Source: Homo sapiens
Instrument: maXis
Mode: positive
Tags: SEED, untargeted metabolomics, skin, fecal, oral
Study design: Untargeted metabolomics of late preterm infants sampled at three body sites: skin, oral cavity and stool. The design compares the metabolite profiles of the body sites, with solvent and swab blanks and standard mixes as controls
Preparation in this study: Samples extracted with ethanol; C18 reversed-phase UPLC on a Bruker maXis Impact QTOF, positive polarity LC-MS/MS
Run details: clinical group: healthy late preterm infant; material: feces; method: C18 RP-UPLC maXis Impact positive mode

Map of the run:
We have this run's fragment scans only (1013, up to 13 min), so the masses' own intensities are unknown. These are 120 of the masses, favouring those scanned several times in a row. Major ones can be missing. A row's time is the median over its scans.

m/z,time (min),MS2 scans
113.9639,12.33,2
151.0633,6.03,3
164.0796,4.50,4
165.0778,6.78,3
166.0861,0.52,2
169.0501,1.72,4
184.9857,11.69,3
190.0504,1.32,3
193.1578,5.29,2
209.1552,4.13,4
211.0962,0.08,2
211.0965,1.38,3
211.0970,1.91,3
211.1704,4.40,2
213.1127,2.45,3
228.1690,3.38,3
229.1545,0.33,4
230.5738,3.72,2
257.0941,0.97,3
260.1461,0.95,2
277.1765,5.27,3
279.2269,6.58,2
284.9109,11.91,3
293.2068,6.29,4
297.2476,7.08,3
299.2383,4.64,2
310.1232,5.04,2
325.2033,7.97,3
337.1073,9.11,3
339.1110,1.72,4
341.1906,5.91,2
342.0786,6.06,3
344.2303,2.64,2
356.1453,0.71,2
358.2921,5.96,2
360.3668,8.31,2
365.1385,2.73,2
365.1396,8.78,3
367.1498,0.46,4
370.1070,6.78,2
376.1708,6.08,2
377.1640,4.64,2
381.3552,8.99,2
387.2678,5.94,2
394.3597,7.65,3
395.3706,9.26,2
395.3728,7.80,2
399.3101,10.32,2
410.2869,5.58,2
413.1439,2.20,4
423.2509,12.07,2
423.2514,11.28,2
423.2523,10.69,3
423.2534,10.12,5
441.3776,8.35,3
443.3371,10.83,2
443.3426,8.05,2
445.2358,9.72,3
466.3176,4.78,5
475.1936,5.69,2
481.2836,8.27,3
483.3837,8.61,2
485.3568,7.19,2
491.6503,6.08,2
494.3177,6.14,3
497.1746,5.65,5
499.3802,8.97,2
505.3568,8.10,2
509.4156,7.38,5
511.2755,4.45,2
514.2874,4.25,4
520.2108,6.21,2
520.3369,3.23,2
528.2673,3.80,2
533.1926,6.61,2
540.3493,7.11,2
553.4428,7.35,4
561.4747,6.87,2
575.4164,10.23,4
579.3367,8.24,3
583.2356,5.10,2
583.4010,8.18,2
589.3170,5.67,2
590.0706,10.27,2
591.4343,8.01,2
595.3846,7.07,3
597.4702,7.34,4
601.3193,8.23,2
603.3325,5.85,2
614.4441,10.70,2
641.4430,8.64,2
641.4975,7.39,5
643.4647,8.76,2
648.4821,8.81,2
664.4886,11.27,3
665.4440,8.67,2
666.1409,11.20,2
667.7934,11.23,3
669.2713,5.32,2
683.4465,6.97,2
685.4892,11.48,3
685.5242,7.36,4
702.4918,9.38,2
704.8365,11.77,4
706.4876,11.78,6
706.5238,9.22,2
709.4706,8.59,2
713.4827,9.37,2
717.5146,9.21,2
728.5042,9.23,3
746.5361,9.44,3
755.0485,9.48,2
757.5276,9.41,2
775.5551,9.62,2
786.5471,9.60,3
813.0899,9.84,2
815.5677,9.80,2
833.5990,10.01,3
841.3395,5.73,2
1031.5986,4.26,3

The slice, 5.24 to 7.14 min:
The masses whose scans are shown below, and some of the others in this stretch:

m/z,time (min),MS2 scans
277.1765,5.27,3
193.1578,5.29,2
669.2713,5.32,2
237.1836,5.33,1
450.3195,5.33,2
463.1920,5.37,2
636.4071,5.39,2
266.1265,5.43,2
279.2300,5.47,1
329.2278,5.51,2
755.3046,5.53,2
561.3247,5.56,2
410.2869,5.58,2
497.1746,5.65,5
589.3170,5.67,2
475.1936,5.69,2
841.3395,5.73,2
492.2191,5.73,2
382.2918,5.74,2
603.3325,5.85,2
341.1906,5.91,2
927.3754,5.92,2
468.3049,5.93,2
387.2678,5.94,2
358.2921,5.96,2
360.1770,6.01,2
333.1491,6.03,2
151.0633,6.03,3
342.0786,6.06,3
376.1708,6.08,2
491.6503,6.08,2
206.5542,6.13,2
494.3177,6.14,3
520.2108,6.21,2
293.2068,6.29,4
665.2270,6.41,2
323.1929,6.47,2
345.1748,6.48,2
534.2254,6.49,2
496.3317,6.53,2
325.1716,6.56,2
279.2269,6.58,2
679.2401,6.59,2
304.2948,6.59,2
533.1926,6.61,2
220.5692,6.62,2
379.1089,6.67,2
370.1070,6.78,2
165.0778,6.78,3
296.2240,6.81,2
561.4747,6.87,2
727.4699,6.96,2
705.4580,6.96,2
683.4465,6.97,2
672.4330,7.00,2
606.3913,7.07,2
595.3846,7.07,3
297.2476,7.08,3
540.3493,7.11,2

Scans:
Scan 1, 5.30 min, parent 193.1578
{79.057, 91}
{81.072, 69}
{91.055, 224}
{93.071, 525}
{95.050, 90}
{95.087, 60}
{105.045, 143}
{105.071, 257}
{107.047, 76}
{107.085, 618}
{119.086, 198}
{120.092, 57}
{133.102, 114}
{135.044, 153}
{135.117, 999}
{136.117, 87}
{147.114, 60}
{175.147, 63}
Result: Ion formula probably C13H21O+. This scan alone may not settle the call. Confidence 0.83.
Annotated peaks:
- m/z 81.072 C6H9+
- m/z 91.055 C7H7+
- m/z 93.071 C7H9+
- m/z 95.050 C6H7O+ (C7H14 lost)
- m/z 95.087 C7H11+ (C6H10O lost)
- m/z 105.071 C8H9+ (C5H12O lost)
- m/z 107.085 C8H11+ (C5H10O lost)
- m/z 119.086 C9H11+ (C4H10O lost)
- m/z 133.102 C10H13+ (C3H8O lost)
- m/z 135.117 C10H15+ (C3H6O lost)
- m/z 175.147 C13H19+ (H2O lost)

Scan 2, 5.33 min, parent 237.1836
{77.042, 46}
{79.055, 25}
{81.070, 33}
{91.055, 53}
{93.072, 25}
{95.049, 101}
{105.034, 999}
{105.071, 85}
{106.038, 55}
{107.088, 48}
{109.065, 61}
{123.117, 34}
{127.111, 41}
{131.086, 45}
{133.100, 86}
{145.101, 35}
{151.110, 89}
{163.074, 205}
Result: C15H25O2+; most likely C15H24O2 as [M+H]+. No structure assigned. This scan alone may not settle the call. Confidence 0.85.
Annotated peaks:
- m/z 91.055 C7H7+
- m/z 95.049 C6H7O+
- m/z 105.034 C7H5O+
- m/z 105.071 C8H9+
- m/z 107.088 C8H11+
- m/z 109.065 C7H9O+
- m/z 127.111 C8H15O+

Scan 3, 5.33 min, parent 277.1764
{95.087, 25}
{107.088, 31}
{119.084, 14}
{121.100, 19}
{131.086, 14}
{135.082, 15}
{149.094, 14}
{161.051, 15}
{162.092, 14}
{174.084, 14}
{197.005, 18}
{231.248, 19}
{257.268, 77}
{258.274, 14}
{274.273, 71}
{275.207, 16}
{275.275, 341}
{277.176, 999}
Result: The ion is C15H26NaO3+.

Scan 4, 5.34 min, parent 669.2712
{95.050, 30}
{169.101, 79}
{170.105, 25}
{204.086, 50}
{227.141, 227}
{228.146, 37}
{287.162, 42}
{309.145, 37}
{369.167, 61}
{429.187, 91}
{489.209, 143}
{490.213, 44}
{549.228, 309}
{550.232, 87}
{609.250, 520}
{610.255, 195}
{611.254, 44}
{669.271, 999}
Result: Ion formula probably C30H46NaO15+. This scan alone may not settle the call. Confidence 0.70.
Annotated peaks:
- m/z 95.050 C6H7O+
- m/z 227.141 C14H20NaO+
- m/z 309.145 C18H22NaO3+
- m/z 369.167 C20H26NaO5+
- m/z 429.187 C22H30NaO7+
- m/z 489.209 C24H34NaO9+
- m/z 549.228 C26H38NaO11+
- m/z 609.250 C28H42NaO13+ (C2H4O2 lost)
- m/z 669.271 precursor

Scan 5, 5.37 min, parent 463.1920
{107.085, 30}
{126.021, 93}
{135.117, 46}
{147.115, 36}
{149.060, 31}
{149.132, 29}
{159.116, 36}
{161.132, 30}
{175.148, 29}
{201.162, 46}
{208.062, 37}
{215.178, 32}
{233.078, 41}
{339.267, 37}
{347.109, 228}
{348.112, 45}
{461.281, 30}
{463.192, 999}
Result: Ion formula probably C22H32NaO9+. This scan alone may not settle the call. Confidence 0.76.
Annotated peaks:
- m/z 233.078 C11H14NaO4+
- m/z 347.109 C16H20NaO7+
- m/z 463.192 precursor

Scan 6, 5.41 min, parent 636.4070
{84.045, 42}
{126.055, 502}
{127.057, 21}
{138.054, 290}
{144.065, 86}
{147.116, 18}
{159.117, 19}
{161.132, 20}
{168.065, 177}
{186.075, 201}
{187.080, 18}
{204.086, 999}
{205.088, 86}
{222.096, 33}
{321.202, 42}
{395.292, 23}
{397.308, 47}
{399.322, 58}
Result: Tentative formulas, best first: C35H59NO7P+ 0.22. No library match.

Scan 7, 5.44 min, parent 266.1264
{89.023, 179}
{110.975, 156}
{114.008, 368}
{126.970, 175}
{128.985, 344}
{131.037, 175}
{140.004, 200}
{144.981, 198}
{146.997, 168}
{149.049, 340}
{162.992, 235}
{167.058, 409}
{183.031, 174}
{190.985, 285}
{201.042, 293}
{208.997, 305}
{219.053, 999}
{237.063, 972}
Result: Low-mass fragments fit 89.023 C3H5O3+. No confident formula. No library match.

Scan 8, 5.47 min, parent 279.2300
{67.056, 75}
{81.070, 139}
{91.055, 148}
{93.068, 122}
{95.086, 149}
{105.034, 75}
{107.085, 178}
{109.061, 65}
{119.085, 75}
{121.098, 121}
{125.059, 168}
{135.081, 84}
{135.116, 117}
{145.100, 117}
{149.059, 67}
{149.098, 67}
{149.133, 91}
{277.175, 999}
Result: Ion formula probably C18H31O2+. This scan alone may not settle the call. Much of the strong signal is not assigned to this ion.

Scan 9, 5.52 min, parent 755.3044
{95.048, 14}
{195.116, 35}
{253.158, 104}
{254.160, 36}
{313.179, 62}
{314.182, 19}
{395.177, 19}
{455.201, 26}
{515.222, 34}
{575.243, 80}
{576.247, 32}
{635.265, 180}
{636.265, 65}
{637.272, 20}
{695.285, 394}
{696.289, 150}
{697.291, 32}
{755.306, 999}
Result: Neutral losses: C2H4O2 to 695.285, C6H12O6 to 575.243. No confident formula. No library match. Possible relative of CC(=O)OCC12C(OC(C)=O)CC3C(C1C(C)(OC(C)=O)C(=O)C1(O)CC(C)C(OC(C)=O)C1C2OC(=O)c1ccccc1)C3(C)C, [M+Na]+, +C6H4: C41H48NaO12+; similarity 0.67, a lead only.

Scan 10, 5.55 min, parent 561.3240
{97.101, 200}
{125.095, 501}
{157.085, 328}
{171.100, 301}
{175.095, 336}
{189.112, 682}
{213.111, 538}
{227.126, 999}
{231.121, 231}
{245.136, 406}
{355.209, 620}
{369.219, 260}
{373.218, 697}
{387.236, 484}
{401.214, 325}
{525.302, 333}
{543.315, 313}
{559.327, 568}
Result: The ion is C28H49O11+. This scan alone may not settle the call.

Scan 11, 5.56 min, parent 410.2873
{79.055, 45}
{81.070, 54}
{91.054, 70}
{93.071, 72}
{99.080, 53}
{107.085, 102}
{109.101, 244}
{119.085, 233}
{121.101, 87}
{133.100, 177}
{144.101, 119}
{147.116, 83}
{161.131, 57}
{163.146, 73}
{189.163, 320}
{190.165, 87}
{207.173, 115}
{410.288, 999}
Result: C23H40NO5+; most likely C23H39NO5 as [M+H]+. No structure assigned. Confidence 0.82.
Annotated peaks:
- m/z 79.055 C6H7+
- m/z 81.070 C6H9+
- m/z 91.054 C7H7+
- m/z 93.071 C7H9+
- m/z 99.080 C6H11O+
- m/z 107.085 C8H11+
- m/z 109.101 C8H13+
- m/z 119.085 C9H11+
- m/z 121.101 C9H13+
- m/z 144.101 C7H14NO2+
- m/z 147.116 C11H15+
- m/z 161.131 C12H17+
- m/z 189.163 C14H21+
- m/z 410.288 precursor

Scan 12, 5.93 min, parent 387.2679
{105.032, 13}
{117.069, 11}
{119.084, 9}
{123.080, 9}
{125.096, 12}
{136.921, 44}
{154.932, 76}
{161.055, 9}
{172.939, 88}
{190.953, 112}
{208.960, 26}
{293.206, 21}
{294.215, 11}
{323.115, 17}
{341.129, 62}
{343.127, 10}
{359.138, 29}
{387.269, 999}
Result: No confident formula. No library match.

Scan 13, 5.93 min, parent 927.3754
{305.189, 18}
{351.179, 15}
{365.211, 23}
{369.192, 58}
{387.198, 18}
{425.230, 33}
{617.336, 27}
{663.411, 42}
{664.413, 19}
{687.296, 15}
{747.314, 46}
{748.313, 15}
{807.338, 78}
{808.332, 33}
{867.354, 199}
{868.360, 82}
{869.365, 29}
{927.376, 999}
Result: Neutral losses: C2H4O2 to 867.354, C6H12O6 to 747.314. No confident formula. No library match.

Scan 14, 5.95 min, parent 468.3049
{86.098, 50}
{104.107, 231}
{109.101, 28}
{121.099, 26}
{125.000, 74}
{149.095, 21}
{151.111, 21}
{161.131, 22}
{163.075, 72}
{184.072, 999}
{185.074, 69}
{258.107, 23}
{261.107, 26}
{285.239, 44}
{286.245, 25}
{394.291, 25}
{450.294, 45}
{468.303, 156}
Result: The ion is C22H47NO7P+. This scan alone may not settle the call.

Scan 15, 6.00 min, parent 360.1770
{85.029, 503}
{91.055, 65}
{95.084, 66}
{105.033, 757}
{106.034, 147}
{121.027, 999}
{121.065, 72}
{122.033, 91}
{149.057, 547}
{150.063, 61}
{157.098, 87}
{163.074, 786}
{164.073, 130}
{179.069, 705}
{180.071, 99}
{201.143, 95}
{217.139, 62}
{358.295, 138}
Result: The ion is C20H26NO5+. This scan alone may not settle the call.

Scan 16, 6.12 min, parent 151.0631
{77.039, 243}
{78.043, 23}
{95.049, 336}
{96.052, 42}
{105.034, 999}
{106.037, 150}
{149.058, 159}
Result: C6H7N4O+; most likely C6H6N4O as [M+H]+. No structure assigned. This scan alone may not settle the call. Confidence 0.80.

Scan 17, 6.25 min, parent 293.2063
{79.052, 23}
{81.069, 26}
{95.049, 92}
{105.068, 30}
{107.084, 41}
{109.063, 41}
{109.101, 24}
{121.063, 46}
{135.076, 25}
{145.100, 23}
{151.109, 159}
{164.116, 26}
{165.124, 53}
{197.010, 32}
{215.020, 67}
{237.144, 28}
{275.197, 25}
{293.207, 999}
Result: Ion formula probably C16H30NaO3+. This scan alone may not settle the call. Confidence 0.67.
Annotated peaks:
- m/z 109.063 C5H10NaO+
- m/z 151.109 C8H16NaO+
- m/z 165.124 C9H18NaO+
- m/z 275.197 C16H28NaO2+ (H2O lost)

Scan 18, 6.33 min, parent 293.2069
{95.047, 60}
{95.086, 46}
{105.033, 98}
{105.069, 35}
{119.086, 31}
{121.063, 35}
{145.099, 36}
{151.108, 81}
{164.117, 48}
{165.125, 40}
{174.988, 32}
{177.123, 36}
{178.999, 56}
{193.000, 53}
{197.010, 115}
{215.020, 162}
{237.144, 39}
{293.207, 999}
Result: Ion formula probably C16H30NaO3+. This scan alone may not settle the call. Confidence 0.59.
Annotated peaks:
- m/z 95.047 C4H8NaO+
- m/z 95.086 C7H11+
- m/z 151.108 C8H16NaO+
- m/z 165.125 C9H18NaO+
- m/z 293.207 precursor

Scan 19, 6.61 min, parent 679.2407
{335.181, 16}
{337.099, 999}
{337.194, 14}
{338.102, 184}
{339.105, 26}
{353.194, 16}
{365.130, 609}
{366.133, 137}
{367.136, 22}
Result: Tentative formulas, best first: C36H39O13+ 0.15; C29H43O18+ 0.09. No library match.

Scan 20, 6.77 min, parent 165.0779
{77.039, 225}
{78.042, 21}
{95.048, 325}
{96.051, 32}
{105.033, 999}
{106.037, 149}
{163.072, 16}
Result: Tentative formulas, best first: C7H9N4O+ 0.79. If right, neutral C7H8N4O, [M+H]+. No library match.

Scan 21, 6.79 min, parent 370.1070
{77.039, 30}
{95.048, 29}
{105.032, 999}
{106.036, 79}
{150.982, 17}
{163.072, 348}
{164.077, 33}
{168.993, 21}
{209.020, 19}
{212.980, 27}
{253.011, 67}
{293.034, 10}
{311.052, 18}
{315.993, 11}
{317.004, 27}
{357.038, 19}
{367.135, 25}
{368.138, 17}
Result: Ion formula probably C18H21KNO5+. This ion alone may not settle the call. Confidence 0.54.
Annotated peaks:
- m/z 105.032 C7H5O+

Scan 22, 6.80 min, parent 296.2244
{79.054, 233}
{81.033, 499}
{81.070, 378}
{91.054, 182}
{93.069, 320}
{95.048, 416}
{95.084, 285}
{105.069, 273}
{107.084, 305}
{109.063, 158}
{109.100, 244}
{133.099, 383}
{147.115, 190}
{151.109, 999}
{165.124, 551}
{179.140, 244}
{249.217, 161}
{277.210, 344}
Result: Ion formula probably C17H30NO3+. This scan alone may not settle the call. Much of the strong signal is not assigned to this ion.

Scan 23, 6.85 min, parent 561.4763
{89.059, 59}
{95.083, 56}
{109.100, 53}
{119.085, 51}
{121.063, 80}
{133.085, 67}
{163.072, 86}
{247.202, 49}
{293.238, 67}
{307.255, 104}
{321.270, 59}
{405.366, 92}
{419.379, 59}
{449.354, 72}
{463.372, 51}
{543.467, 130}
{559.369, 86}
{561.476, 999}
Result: Neutral losses: H2O to 543.467. Low-mass fragments fit 89.059 C4H9O2+. Often a marker: 89.059 (polyethylene glycol unit); isomers are possible. No confident formula. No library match.

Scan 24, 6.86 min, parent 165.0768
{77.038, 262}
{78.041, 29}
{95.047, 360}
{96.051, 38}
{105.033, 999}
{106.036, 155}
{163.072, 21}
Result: Tentative formulas, best first: C7H9N4O+ 0.76. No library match.

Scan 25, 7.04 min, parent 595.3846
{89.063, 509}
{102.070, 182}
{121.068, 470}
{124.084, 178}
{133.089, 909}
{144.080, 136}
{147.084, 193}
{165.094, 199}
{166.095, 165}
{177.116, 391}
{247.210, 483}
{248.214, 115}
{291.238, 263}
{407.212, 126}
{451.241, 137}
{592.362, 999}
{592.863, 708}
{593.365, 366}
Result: Ion formula probably C31H56NaO9+. This ion alone may not settle the call.

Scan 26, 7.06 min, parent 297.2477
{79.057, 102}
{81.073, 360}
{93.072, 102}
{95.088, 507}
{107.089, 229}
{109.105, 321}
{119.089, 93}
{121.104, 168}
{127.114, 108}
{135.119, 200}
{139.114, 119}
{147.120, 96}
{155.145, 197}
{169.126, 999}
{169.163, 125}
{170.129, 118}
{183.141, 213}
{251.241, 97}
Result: Low-mass fragments fit 139.114 C9H15O+, 135.119 C10H15+, 127.114 C8H15O+, 93.072 C7H9+. No confident formula. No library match.

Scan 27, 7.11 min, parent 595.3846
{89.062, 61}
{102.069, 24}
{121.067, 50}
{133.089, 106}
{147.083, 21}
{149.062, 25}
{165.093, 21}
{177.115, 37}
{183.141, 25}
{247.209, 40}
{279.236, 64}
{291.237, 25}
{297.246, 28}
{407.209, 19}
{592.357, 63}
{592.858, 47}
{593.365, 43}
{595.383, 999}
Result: Ion formula probably C31H56NaO9+. This scan alone may not settle the call.

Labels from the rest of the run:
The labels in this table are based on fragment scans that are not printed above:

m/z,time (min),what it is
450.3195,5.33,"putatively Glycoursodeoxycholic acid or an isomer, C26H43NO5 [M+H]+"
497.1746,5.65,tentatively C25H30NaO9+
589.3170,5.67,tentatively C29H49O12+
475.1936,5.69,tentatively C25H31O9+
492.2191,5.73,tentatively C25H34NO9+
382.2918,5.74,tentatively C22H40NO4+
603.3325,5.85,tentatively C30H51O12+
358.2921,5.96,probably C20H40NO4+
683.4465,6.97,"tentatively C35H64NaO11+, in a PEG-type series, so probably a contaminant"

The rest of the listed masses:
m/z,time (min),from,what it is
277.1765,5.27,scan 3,probably C15H26NaO3+
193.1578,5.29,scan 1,tentatively C13H21O+
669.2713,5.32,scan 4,tentatively C30H46NaO15+
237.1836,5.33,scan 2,probably C15H24O2 [M+H]+
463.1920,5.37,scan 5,tentatively C22H32NaO9+
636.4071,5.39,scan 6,unknown
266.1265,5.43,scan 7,unknown
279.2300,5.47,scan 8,tentatively C18H31O2+ (the spectrum may be mixed)
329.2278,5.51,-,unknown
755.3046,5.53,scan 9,unknown
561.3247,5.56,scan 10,probably C28H49O11+
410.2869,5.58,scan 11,probably C23H39NO5 [M+H]+
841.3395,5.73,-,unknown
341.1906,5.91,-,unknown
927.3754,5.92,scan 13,unknown
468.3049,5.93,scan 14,probably C22H47NO7P+
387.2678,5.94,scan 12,unknown
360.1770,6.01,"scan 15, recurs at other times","probably C20H26NO5+ (perhaps background, or a peak's tail)"
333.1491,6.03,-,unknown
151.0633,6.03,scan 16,probably C6H6N4O [M+H]+
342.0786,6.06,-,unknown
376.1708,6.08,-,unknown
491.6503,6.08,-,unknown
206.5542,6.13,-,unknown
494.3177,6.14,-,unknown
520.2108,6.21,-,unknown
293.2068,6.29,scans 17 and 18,tentatively C16H30NaO3+
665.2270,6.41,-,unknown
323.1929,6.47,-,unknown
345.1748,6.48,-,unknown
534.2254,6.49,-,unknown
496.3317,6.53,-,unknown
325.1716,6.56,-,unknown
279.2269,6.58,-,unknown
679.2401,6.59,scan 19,unknown
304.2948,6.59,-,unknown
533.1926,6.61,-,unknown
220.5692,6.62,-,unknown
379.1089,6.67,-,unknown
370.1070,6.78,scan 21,tentatively C18H21KNO5+
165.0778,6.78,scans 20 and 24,unknown
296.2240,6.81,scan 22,tentatively C17H30NO3+ (the spectrum may be mixed)
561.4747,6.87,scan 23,unknown
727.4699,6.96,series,"likely a PEG-type polymer or detergent, one of a series with steps of C2H4O"
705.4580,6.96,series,"likely a PEG-type polymer or detergent, one of a series with steps of C2H4O"
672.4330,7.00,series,"likely a PEG-type polymer or detergent, one of a series with steps of C2H4O"
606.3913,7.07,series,"likely a PEG-type polymer or detergent, one of a series with steps of C2H4O"
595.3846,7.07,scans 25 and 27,tentatively C31H56NaO9+
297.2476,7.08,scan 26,unknown
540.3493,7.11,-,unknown